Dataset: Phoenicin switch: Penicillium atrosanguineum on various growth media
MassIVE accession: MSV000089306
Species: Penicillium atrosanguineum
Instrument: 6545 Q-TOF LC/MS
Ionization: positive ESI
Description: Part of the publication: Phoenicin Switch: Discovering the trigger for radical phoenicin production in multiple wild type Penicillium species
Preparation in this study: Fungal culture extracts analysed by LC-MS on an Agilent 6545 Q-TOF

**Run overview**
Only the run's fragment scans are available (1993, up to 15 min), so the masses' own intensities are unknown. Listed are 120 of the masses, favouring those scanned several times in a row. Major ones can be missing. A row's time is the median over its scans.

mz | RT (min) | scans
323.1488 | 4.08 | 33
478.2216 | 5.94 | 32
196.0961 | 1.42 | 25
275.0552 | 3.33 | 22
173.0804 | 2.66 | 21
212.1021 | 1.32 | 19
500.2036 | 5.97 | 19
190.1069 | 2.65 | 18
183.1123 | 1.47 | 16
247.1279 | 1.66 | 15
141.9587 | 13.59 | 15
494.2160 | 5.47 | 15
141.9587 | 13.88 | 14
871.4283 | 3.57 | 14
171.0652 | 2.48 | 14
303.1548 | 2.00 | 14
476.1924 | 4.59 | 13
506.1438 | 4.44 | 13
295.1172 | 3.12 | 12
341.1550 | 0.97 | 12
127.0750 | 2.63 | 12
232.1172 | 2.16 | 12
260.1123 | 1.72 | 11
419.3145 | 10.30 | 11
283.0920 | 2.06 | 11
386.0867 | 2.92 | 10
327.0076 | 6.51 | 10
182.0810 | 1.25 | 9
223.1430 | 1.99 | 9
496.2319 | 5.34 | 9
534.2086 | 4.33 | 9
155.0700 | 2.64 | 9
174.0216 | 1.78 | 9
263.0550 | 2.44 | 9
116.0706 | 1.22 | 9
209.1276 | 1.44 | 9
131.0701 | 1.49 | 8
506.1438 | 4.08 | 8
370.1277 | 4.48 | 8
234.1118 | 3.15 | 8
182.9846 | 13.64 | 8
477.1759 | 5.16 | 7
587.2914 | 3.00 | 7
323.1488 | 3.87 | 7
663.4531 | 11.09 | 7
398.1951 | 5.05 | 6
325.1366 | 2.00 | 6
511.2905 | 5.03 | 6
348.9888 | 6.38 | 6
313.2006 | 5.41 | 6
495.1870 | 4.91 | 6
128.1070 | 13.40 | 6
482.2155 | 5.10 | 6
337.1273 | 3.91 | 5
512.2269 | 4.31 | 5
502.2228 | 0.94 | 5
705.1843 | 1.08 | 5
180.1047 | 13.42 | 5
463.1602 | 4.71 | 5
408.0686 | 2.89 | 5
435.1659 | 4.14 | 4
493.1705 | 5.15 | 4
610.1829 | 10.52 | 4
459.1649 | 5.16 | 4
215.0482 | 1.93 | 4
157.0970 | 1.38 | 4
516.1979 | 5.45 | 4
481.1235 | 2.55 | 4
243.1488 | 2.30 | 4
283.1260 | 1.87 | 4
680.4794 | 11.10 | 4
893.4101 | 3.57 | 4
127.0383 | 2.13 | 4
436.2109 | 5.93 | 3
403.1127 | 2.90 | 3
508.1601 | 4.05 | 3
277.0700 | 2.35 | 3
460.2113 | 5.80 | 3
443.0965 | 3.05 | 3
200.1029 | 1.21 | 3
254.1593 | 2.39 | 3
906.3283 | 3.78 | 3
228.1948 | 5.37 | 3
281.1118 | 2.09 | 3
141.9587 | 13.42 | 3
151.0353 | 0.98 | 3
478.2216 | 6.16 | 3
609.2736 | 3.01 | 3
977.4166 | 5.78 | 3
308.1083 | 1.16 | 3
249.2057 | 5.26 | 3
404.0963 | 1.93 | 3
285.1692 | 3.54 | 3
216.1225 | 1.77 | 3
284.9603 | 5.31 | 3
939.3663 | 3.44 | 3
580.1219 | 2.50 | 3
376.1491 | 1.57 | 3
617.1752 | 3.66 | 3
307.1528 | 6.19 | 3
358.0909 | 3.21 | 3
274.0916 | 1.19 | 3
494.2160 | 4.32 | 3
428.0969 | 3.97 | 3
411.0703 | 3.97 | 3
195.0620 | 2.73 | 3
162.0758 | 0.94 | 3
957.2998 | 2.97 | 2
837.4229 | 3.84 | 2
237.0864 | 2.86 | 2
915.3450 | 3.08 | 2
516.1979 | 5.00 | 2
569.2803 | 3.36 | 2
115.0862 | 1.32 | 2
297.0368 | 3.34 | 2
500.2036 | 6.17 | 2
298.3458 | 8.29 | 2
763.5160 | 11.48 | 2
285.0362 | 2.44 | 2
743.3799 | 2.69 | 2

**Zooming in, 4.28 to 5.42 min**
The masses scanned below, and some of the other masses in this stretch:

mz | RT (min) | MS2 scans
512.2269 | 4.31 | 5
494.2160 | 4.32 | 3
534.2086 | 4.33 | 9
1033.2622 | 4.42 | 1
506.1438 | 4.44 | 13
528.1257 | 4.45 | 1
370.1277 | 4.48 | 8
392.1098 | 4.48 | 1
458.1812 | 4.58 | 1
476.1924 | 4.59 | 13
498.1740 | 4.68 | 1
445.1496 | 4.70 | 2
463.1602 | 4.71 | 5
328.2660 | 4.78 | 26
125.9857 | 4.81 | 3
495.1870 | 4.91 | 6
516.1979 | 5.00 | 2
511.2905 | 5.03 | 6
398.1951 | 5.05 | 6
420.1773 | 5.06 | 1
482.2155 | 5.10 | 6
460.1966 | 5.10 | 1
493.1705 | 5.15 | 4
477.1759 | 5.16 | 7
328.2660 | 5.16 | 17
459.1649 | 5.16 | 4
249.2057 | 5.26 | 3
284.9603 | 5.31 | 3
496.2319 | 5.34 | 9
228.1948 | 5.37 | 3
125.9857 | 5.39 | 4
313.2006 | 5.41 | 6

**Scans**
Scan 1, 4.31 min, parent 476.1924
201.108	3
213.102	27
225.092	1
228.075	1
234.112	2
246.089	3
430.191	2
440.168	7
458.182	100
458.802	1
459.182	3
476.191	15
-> C25H26N5O5+; most likely C25H25N5O5 as [M+H]+. No structure assigned. Likely class: Diazanaphthalenes.
Peak assignments: 476.191 C25H26N5O5+ precursor | 458.182 C25H24N5O4+ | 440.168 C25H22N5O3+ | 213.102 C13H13N2O+
Ranked candidates for C25H25N5O5 [M+H]+: 0.17 CC1(C)NC2N(C1=O)c1ccccc1C2(O)CC1C(=O)NC(C)(O)c2nc3ccccc3c(=O)n21 (in silico) | 0.83 other

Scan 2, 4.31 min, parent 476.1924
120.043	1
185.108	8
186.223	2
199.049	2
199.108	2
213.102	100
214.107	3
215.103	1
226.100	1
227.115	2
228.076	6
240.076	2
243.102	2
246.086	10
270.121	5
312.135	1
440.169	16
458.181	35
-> C25H26N5O5+; most likely C25H25N5O5 as [M+H]+. No structure assigned. Likely class: Diazanaphthalenes.
Peak assignments: 458.181 C25H24N5O4+ | 440.169 C25H22N5O3+ | 270.121 C15H16N3O2+ | 246.086 C12H12N3O3+ | 228.076 C12H10N3O2+ | 213.102 C13H13N2O+

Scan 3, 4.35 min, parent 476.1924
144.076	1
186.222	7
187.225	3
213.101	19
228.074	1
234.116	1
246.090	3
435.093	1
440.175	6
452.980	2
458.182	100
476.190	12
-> C25H26N5O5+; most likely C25H25N5O5 as [M+H]+. No structure assigned. Likely class: Diazanaphthalenes.
Peak assignments: 476.190 C25H26N5O5+ precursor | 458.182 C25H24N5O4+ | 213.101 C13H13N2O+
Ranked candidates for C25H25N5O5 [M+H]+: 0.17 CC1(C)NC2N(C1=O)c1ccccc1C2(O)CC1C(=O)NC(C)(O)c2nc3ccccc3c(=O)n21 (in silico) | 0.83 other

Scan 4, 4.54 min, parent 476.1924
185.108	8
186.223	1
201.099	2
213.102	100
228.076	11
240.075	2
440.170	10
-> C25H26N5O5+; most likely C25H25N5O5 as [M+H]+. No structure assigned. Likely class: Diazanaphthalenes.
Peak assignments: 440.170 C25H22N5O3+ | 228.076 C12H10N3O2+ | 213.102 C13H13N2O+ | 185.108 C12H13N2+
Ranked candidates for C25H25N5O5 [M+H]+: 0.20 CC1(C)NC2N(C1=O)c1ccccc1C2(O)CC1C(=O)NC(C)(O)c2nc3ccccc3c(=O)n21 (in silico) | 0.80 other

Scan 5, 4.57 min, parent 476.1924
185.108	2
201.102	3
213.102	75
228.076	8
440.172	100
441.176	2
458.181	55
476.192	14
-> C25H26N5O5+; most likely C25H25N5O5 as [M+H]+. No structure assigned. Likely class: Diazanaphthalenes.
Peak assignments: 476.192 C25H26N5O5+ precursor | 458.181 C25H24N5O4+ | 440.172 C25H22N5O3+ | 228.076 C12H10N3O2+ | 213.102 C13H13N2O+
Ranked candidates for C25H25N5O5 [M+H]+: 0.19 CC1(C)NC2N(C1=O)c1ccccc1C2(O)CC1C(=O)NC(C)(O)c2nc3ccccc3c(=O)n21 (in silico) | 0.81 other

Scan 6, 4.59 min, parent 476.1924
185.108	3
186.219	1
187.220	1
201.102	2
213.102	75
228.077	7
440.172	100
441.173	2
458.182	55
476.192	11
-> C25H26N5O5+; most likely C25H25N5O5 as [M+H]+. No structure assigned. Likely class: Diazanaphthalenes.
Peak assignments: 476.192 C25H26N5O5+ precursor | 458.182 C25H24N5O4+ | 440.172 C25H22N5O3+ | 228.077 C12H10N3O2+ | 213.102 C13H13N2O+
Ranked candidates for C25H25N5O5 [M+H]+: 0.19 CC1(C)NC2N(C1=O)c1ccccc1C2(O)CC1C(=O)NC(C)(O)c2nc3ccccc3c(=O)n21 (in silico) | 0.81 other

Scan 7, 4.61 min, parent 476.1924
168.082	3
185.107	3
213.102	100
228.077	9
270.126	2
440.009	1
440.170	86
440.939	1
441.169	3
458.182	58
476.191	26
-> C25H26N5O5+; most likely C25H25N5O5 as [M+H]+. No structure assigned. Likely class: Diazanaphthalenes.
Peak assignments: 476.191 C25H26N5O5+ precursor | 458.182 C25H24N5O4+ | 440.170 C25H22N5O3+ | 228.077 C12H10N3O2+ | 213.102 C13H13N2O+
Ranked candidates for C25H25N5O5 [M+H]+: 0.19 CC1(C)NC2N(C1=O)c1ccccc1C2(O)CC1C(=O)NC(C)(O)c2nc3ccccc3c(=O)n21 (in silico) | 0.81 other

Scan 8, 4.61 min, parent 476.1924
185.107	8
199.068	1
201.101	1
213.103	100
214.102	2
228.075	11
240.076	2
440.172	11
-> C25H26N5O5+; most likely C25H25N5O5 as [M+H]+. No structure assigned. Likely class: Diazanaphthalenes.
Peak assignments: 440.172 C25H22N5O3+ | 228.075 C12H10N3O2+ | 213.103 C13H13N2O+ | 185.107 C12H13N2+
Ranked candidates for C25H25N5O5 [M+H]+: 0.20 CC1(C)NC2N(C1=O)c1ccccc1C2(O)CC1C(=O)NC(C)(O)c2nc3ccccc3c(=O)n21 (in silico) | 0.80 other

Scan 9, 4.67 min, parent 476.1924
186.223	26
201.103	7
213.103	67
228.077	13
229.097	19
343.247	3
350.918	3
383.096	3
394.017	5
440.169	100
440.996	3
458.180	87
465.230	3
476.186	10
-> C25H26N5O5+; most likely C25H25N5O5 as [M+H]+. No structure assigned. Likely class: Diazanaphthalenes.
Peak assignments: 476.186 C25H26N5O5+ precursor | 458.180 C25H24N5O4+ | 440.169 C25H22N5O3+ | 229.097 C13H13N2O2+ | 213.103 C13H13N2O+ | 201.103 C12H13N2O+
Ranked candidates for C25H25N5O5 [M+H]+: 0.19 CC1(C)NC2N(C1=O)c1ccccc1C2(O)CC1C(=O)NC(C)(O)c2nc3ccccc3c(=O)n21 (in silico) | 0.81 other

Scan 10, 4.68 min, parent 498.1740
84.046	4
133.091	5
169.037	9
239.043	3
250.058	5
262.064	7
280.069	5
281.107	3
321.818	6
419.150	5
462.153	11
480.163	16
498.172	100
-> C25H25N5NaO5+; most likely C25H25N5O5 as [M+Na]+. No structure assigned. Likely class: Diazanaphthalenes. This ion alone may not settle the call.
Peak assignments: 498.172 C25H25N5NaO5+ precursor | 480.163 C25H23N5NaO4+ | 281.107 C20H13N2+ | 169.037 C8H6N2NaO+

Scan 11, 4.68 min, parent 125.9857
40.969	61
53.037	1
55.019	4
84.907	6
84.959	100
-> Likely inorganic or metal-containing ion.

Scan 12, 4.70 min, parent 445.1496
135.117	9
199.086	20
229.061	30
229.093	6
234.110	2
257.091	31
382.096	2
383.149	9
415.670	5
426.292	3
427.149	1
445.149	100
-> Ion formula C24H21N4O5+; adduct and structure open. This ion alone may not settle the call.
Peak assignments: 445.149 C24H21N4O5+ precursor | 383.149 C23H19N4O2+ | 257.091 C14H13N2O3+ | 229.093 C8H13N4O4+ | 229.061 C12H9N2O3+ | 199.086 C12H11N2O+

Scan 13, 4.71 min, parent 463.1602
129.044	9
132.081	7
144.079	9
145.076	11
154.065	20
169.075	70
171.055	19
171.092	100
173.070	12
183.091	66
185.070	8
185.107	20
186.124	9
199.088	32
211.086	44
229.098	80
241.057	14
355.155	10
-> C24H23N4O6+; most likely C24H22N4O6 as [M+H]+. No structure assigned.
Peak assignments: 229.098 C13H13N2O2+ | 211.086 C13H11N2O+ | 185.107 C12H13N2+ | 185.070 C11H9N2O+ | 183.091 C12H11N2+ | 173.070 C10H9N2O+ | 171.092 C11H11N2+ | 171.055 C10H7N2O+ | 169.075 C11H9N2+ | 154.065 C11H8N+ | 145.076 C9H9N2+ | 132.081 C9H10N+ | 129.044 C8H5N2+

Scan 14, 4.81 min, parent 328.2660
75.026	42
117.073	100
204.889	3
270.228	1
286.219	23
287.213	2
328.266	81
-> Level 4: C19H37NOS | [M+H]+.
Peak assignments: 328.266 C19H38NOS+ precursor | 286.219 C16H32NOS+ | 117.073 C6H13S+ | 75.026 C3H7S+

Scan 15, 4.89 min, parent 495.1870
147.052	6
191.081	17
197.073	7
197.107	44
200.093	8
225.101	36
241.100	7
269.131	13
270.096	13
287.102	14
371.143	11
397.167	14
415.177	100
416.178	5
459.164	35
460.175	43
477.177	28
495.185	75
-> C25H27N4O7+; most likely C25H26N4O7 as [M+H]+. No structure assigned.
Peak assignments: 495.185 C25H27N4O7+ precursor | 477.177 C25H25N4O6+ | 460.175 C25H24N4O5+• | 459.164 C25H23N4O5+ | 415.177 C24H23N4O3+ | 397.167 C24H21N4O2+ | 287.102 C15H15N2O4+ | 270.096 C12H16NO6+ | 269.131 C21H17+ | 241.100 C19H13+ | 225.101 C14H13N2O+ | 197.107 C13H13N2+ | 191.081 C10H11N2O2+

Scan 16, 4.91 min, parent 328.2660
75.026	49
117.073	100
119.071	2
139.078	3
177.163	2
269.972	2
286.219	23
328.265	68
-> Formula only (level 4): C19H37NOS, [M+H]+.
Peak assignments: 328.265 C19H38NOS+ precursor | 286.219 C16H32NOS+ | 117.073 C6H13S+ | 75.026 C3H7S+

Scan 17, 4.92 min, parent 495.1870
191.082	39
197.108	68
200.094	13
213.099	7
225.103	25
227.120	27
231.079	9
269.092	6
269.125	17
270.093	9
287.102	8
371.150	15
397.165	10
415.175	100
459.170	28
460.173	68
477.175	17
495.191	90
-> Formula C23H23FN8O4 ([M+H]+), rings plus double bonds: 16. No structure assigned.
Peak assignments: 495.191 C23H24FN8O4+ precursor | 477.175 C23H22FN8O3+ | 460.173 C23H22N7O4+ | 459.170 C23H20FN8O2+ | 397.165 C21H22FN4O3+ | 200.094 C7H11FN5O+

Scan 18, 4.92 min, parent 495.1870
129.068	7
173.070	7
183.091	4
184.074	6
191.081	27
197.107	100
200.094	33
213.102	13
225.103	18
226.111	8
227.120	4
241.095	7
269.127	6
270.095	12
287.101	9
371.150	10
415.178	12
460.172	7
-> C25H27N4O7+; most likely C25H26N4O7 as [M+H]+. No structure assigned. Likely class: Carboxylic acids and derivatives.
Peak assignments: 415.178 C24H23N4O3+ | 287.101 C15H15N2O4+ | 269.127 C16H17N2O2+ | 225.103 C14H13N2O+ | 213.102 C13H13N2O+ | 200.094 C12H12N2O+• | 197.107 C13H13N2+ | 191.081 C10H11N2O2+ | 183.091 C12H11N2+ | 173.070 C10H9N2O+
Ranked candidates for C25H26N4O7 [M+H]+: 0.19 CC(O)c1nc2ccccc2c(=O)n1C(CC1(O)c2ccccc2N2C(=O)C(C)(C)N(O)C21)C(=O)O (in silico) | 0.81 other

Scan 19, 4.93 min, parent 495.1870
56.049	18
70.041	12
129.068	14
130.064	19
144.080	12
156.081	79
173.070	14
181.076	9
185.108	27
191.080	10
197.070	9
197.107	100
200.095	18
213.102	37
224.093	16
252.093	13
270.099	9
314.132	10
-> C25H27N4O7+; most likely C25H26N4O7 as [M+H]+. No structure assigned.
Peak assignments: 314.132 C13H20N3O6+ | 252.093 C20H12+• | 224.093 C14H12N2O+• | 213.102 C13H13N2O+ | 197.107 C13H13N2+ | 197.070 C12H9N2O+ | 191.080 C10H11N2O2+ | 181.076 C12H9N2+ | 173.070 C10H9N2O+ | 156.081 C11H10N+ | 144.080 C10H10N+ | 130.064 C9H8N+ | 129.068 C10H9+ | 56.049 C3H6N+
Ranked candidates for C25H26N4O7 [M+H]+: 0.17 CC(O)c1nc2ccccc2c(=O)n1C(CC1(O)c2ccccc2N2C(=O)C(C)(C)N(O)C21)C(=O)O (in silico) | 0.83 other

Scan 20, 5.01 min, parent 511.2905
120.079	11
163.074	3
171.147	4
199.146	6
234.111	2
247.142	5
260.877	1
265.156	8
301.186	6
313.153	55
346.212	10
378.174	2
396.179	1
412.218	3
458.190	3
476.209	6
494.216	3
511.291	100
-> C28H39N4O5+; most likely C28H38N4O5 as [M+H]+. No structure assigned. Likely class: Polypeptides.
Peak assignments: 511.291 C28H39N4O5+ precursor | 346.212 C19H28N3O3+ | 313.153 C18H21N2O3+ | 301.186 C13H25N4O4+ | 265.156 C14H21N2O3+ | 247.142 C14H19N2O2+ | 163.074 C10H11O2+
Ranked candidates for C28H38N4O5 [M+H]+: 0.20 CC(C)C(N)C(=O)NC(C(=O)NC(Cc1ccccc1)C(=O)NC(Cc1ccccc1)C(=O)O)C(C)C (in silico) | 0.03 Bilaid A, CC(C)C(NC(=O)C(N)Cc1ccccc1)C(=O)NC(C(=O)NC(Cc1ccccc1)C(=O)O)C(C)C | 0.77 other

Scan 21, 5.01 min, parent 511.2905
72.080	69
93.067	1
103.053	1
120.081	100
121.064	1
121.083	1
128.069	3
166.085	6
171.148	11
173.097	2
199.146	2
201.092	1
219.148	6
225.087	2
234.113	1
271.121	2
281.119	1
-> Ion formula C28H39N4O5+; adduct and structure open. Likely class: Polypeptides.
Peak assignments: 219.148 C13H19N2O+ | 171.148 C9H19N2O+ | 166.085 C9H12NO2+ | 120.081 C8H10N+ | 72.080 C4H10N+

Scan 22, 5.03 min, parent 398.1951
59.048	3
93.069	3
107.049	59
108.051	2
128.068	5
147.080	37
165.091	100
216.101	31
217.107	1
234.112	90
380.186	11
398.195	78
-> Ion formula C23H28NO5+; adduct and structure open. Possibly formed in the source.
Peak assignments: 398.195 C23H28NO5+ precursor | 380.186 C23H26NO4+ | 234.112 C13H16NO3+ | 216.101 C13H14NO2+ | 165.091 C10H13O2+ | 147.080 C10H11O+ | 107.049 C7H7O+

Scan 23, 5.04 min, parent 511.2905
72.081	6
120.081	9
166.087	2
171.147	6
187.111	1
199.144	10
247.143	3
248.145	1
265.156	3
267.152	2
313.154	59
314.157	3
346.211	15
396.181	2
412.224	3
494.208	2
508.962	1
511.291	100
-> C28H39N4O5+; most likely C28H38N4O5 as [M+H]+. No structure assigned. Likely class: Polypeptides.
Peak assignments: 511.291 C28H39N4O5+ precursor | 346.211 C19H28N3O3+ | 313.154 C18H21N2O3+ | 265.156 C14H21N2O3+ | 247.143 C14H19N2O2+ | 199.144 C10H19N2O2+ | 120.081 C8H10N+ | 72.081 C4H10N+
Ranked candidates for C28H38N4O5 [M+H]+: 0.20 CC(C)C(N)C(=O)NC(C(=O)NC(Cc1ccccc1)C(=O)NC(Cc1ccccc1)C(=O)O)C(C)C (in silico) | 0.03 Bilaid A, CC(C)C(NC(=O)C(N)Cc1ccccc1)C(=O)NC(C(=O)NC(Cc1ccccc1)C(=O)O)C(C)C | 0.77 other

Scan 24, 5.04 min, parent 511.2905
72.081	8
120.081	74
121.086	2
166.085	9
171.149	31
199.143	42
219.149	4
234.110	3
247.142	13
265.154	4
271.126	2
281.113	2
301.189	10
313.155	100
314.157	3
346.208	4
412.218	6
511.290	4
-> C28H39N4O5+; most likely C28H38N4O5 as [M+H]+. No structure assigned. Likely class: Polypeptides.
Peak assignments: 511.290 C28H39N4O5+ precursor | 313.155 C18H21N2O3+ | 301.189 C18H25N2O2+ | 265.154 C14H21N2O3+ | 247.142 C14H19N2O2+ | 219.149 C13H19N2O+ | 199.143 C10H19N2O2+ | 171.149 C9H19N2O+ | 166.085 C9H12NO2+ | 120.081 C8H10N+ | 72.081 C4H10N+
Ranked candidates for C28H38N4O5 [M+H]+: 0.20 CC(C)C(N)C(=O)NC(C(=O)NC(Cc1ccccc1)C(=O)NC(Cc1ccccc1)C(=O)O)C(C)C (in silico) | 0.03 Bilaid A, CC(C)C(NC(=O)C(N)Cc1ccccc1)C(=O)NC(C(=O)NC(Cc1ccccc1)C(=O)O)C(C)C | 0.77 other

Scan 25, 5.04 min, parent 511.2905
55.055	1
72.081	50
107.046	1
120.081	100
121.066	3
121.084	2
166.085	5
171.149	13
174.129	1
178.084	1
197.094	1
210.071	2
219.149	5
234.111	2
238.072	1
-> Ion formula C28H39N4O5+; adduct and structure open. Likely class: Polypeptides.
Peak assignments: 219.149 C13H19N2O+ | 171.149 C9H19N2O+ | 166.085 C9H12NO2+ | 120.081 C8H10N+ | 72.081 C4H10N+

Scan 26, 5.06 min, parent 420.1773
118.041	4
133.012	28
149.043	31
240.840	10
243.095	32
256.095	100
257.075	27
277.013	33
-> Ion formula C23H27NNaO5+; adduct and structure open. This ion alone may not settle the call.

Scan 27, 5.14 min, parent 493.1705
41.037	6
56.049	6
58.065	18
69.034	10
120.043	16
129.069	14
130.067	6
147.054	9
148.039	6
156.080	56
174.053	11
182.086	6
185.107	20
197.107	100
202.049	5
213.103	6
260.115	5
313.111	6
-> C25H25N4O7+; most likely C25H24N4O7 as [M+H]+. No structure assigned.
Peak assignments: 313.111 C12H17N4O6+ | 213.103 C13H13N2O+ | 202.049 C11H8NO3+ | 197.107 C13H13N2+ | 185.107 C12H13N2+ | 156.080 C11H10N+ | 148.039 C8H6NO2+ | 147.054 C8H7N2O+ | 129.069 C10H9+ | 120.043 C7H6NO+ | 69.034 C4H5O+ | 58.065 C3H8N+ | 56.049 C3H6N+

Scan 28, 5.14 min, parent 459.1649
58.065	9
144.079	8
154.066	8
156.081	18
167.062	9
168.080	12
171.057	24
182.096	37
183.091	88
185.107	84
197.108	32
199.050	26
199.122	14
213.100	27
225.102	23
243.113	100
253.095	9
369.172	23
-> C25H23N4O5+; most likely C25H22N4O5 as [M+H]+. No structure assigned.
Peak assignments: 369.172 C23H21N4O+ | 253.095 C15H13N2O2+ | 243.113 C14H15N2O2+ | 225.102 C14H13N2O+ | 213.100 C10H15NO4+• | 199.122 C13H15N2+ | 199.050 C11H7N2O2+ | 185.107 C12H13N2+ | 183.091 C12H11N2+ | 182.096 C13H12N+ | 168.080 C12H10N+ | 156.081 C11H10N+ | 154.066 C11H8N+ | 144.079 C10H10N+ | 58.065 C3H8N+
Ranked candidates: 0.19 CC(=O)c1nc2ccccc2c(=O)n1C1CC2(OC1=O)c1ccccc1N1C(=O)C(C)(C)NC12 as [M+H]+ | 0.05 CC(=O)N1C2N(C(=O)C1(C)C)c1ccccc1C21CC(n2cnc3ccccc3c2=O)C(=O)O1 as [M+H]+ (in silico) | 0.04 CC(=O)c1nc2ccccc2c(=O)n1C(CC1(O)c2ccccc2N2C(=O)C(C)(C)NC21)C(=O)O as [M+H-H2O]+ | 0.72 other

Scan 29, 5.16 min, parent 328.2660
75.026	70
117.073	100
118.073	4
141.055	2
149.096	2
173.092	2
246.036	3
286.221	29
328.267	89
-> Formula candidates: C19H38NOS+ 0.31. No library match.

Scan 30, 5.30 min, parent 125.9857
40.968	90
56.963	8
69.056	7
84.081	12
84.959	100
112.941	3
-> Likely inorganic or metal-containing ion.

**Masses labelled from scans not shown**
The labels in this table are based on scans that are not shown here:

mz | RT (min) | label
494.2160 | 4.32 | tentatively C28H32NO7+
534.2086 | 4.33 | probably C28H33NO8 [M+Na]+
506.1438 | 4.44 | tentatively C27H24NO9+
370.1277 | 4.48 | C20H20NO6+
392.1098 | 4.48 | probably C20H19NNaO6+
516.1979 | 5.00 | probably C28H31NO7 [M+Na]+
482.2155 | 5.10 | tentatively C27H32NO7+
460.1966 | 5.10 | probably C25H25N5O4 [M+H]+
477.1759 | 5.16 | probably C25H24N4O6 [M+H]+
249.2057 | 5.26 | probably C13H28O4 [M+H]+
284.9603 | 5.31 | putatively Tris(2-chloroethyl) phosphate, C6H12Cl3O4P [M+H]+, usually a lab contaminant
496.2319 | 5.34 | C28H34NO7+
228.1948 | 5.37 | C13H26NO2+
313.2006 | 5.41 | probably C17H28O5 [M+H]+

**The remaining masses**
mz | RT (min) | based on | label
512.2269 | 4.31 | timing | probably [M+H]+ of the molecule that gives 534.2086 (C28H33NO8)
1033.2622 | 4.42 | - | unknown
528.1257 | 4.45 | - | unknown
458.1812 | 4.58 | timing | probably [M+H-H2O]+ of the molecule that gives 476.1924 (C25H25N5O5)
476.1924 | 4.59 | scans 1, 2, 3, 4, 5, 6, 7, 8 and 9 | probably C25H25N5O5 [M+H]+
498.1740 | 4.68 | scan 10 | probably C25H25N5O5 [M+Na]+
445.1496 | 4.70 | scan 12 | probably C24H21N4O5+
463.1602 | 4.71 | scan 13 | probably C24H22N4O6 [M+H]+
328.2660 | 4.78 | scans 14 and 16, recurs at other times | probably C19H37NOS [M+H]+ (perhaps background, or a peak's tail)
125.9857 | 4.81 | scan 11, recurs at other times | probably an inorganic or metal-containing ion (perhaps background, or a peak's tail)
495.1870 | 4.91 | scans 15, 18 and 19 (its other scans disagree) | probably C25H26N4O7 [M+H]+
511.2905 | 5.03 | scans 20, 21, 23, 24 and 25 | probably C28H38N4O5 [M+H]+
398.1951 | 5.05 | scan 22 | C23H28NO5+
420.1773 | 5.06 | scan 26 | probably C23H27NNaO5+
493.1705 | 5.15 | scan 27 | probably C25H24N4O7 [M+H]+
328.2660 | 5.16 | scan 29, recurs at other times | unknown (perhaps background, or a peak's tail)
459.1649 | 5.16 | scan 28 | probably C25H22N4O5 [M+H]+
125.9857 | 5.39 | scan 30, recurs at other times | probably an inorganic or metal-containing ion (perhaps background, or a peak's tail)

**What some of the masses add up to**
- At 4.33 min, 2 masses probably come from one molecule, C28H33NO8: 534.2086 [M+Na]+ and 512.2269 [M+H]+.
- At 4.59 min, 2 masses probably come from one molecule, C25H25N5O5: 476.1924 [M+H]+ and 458.1812 [M+H-H2O]+.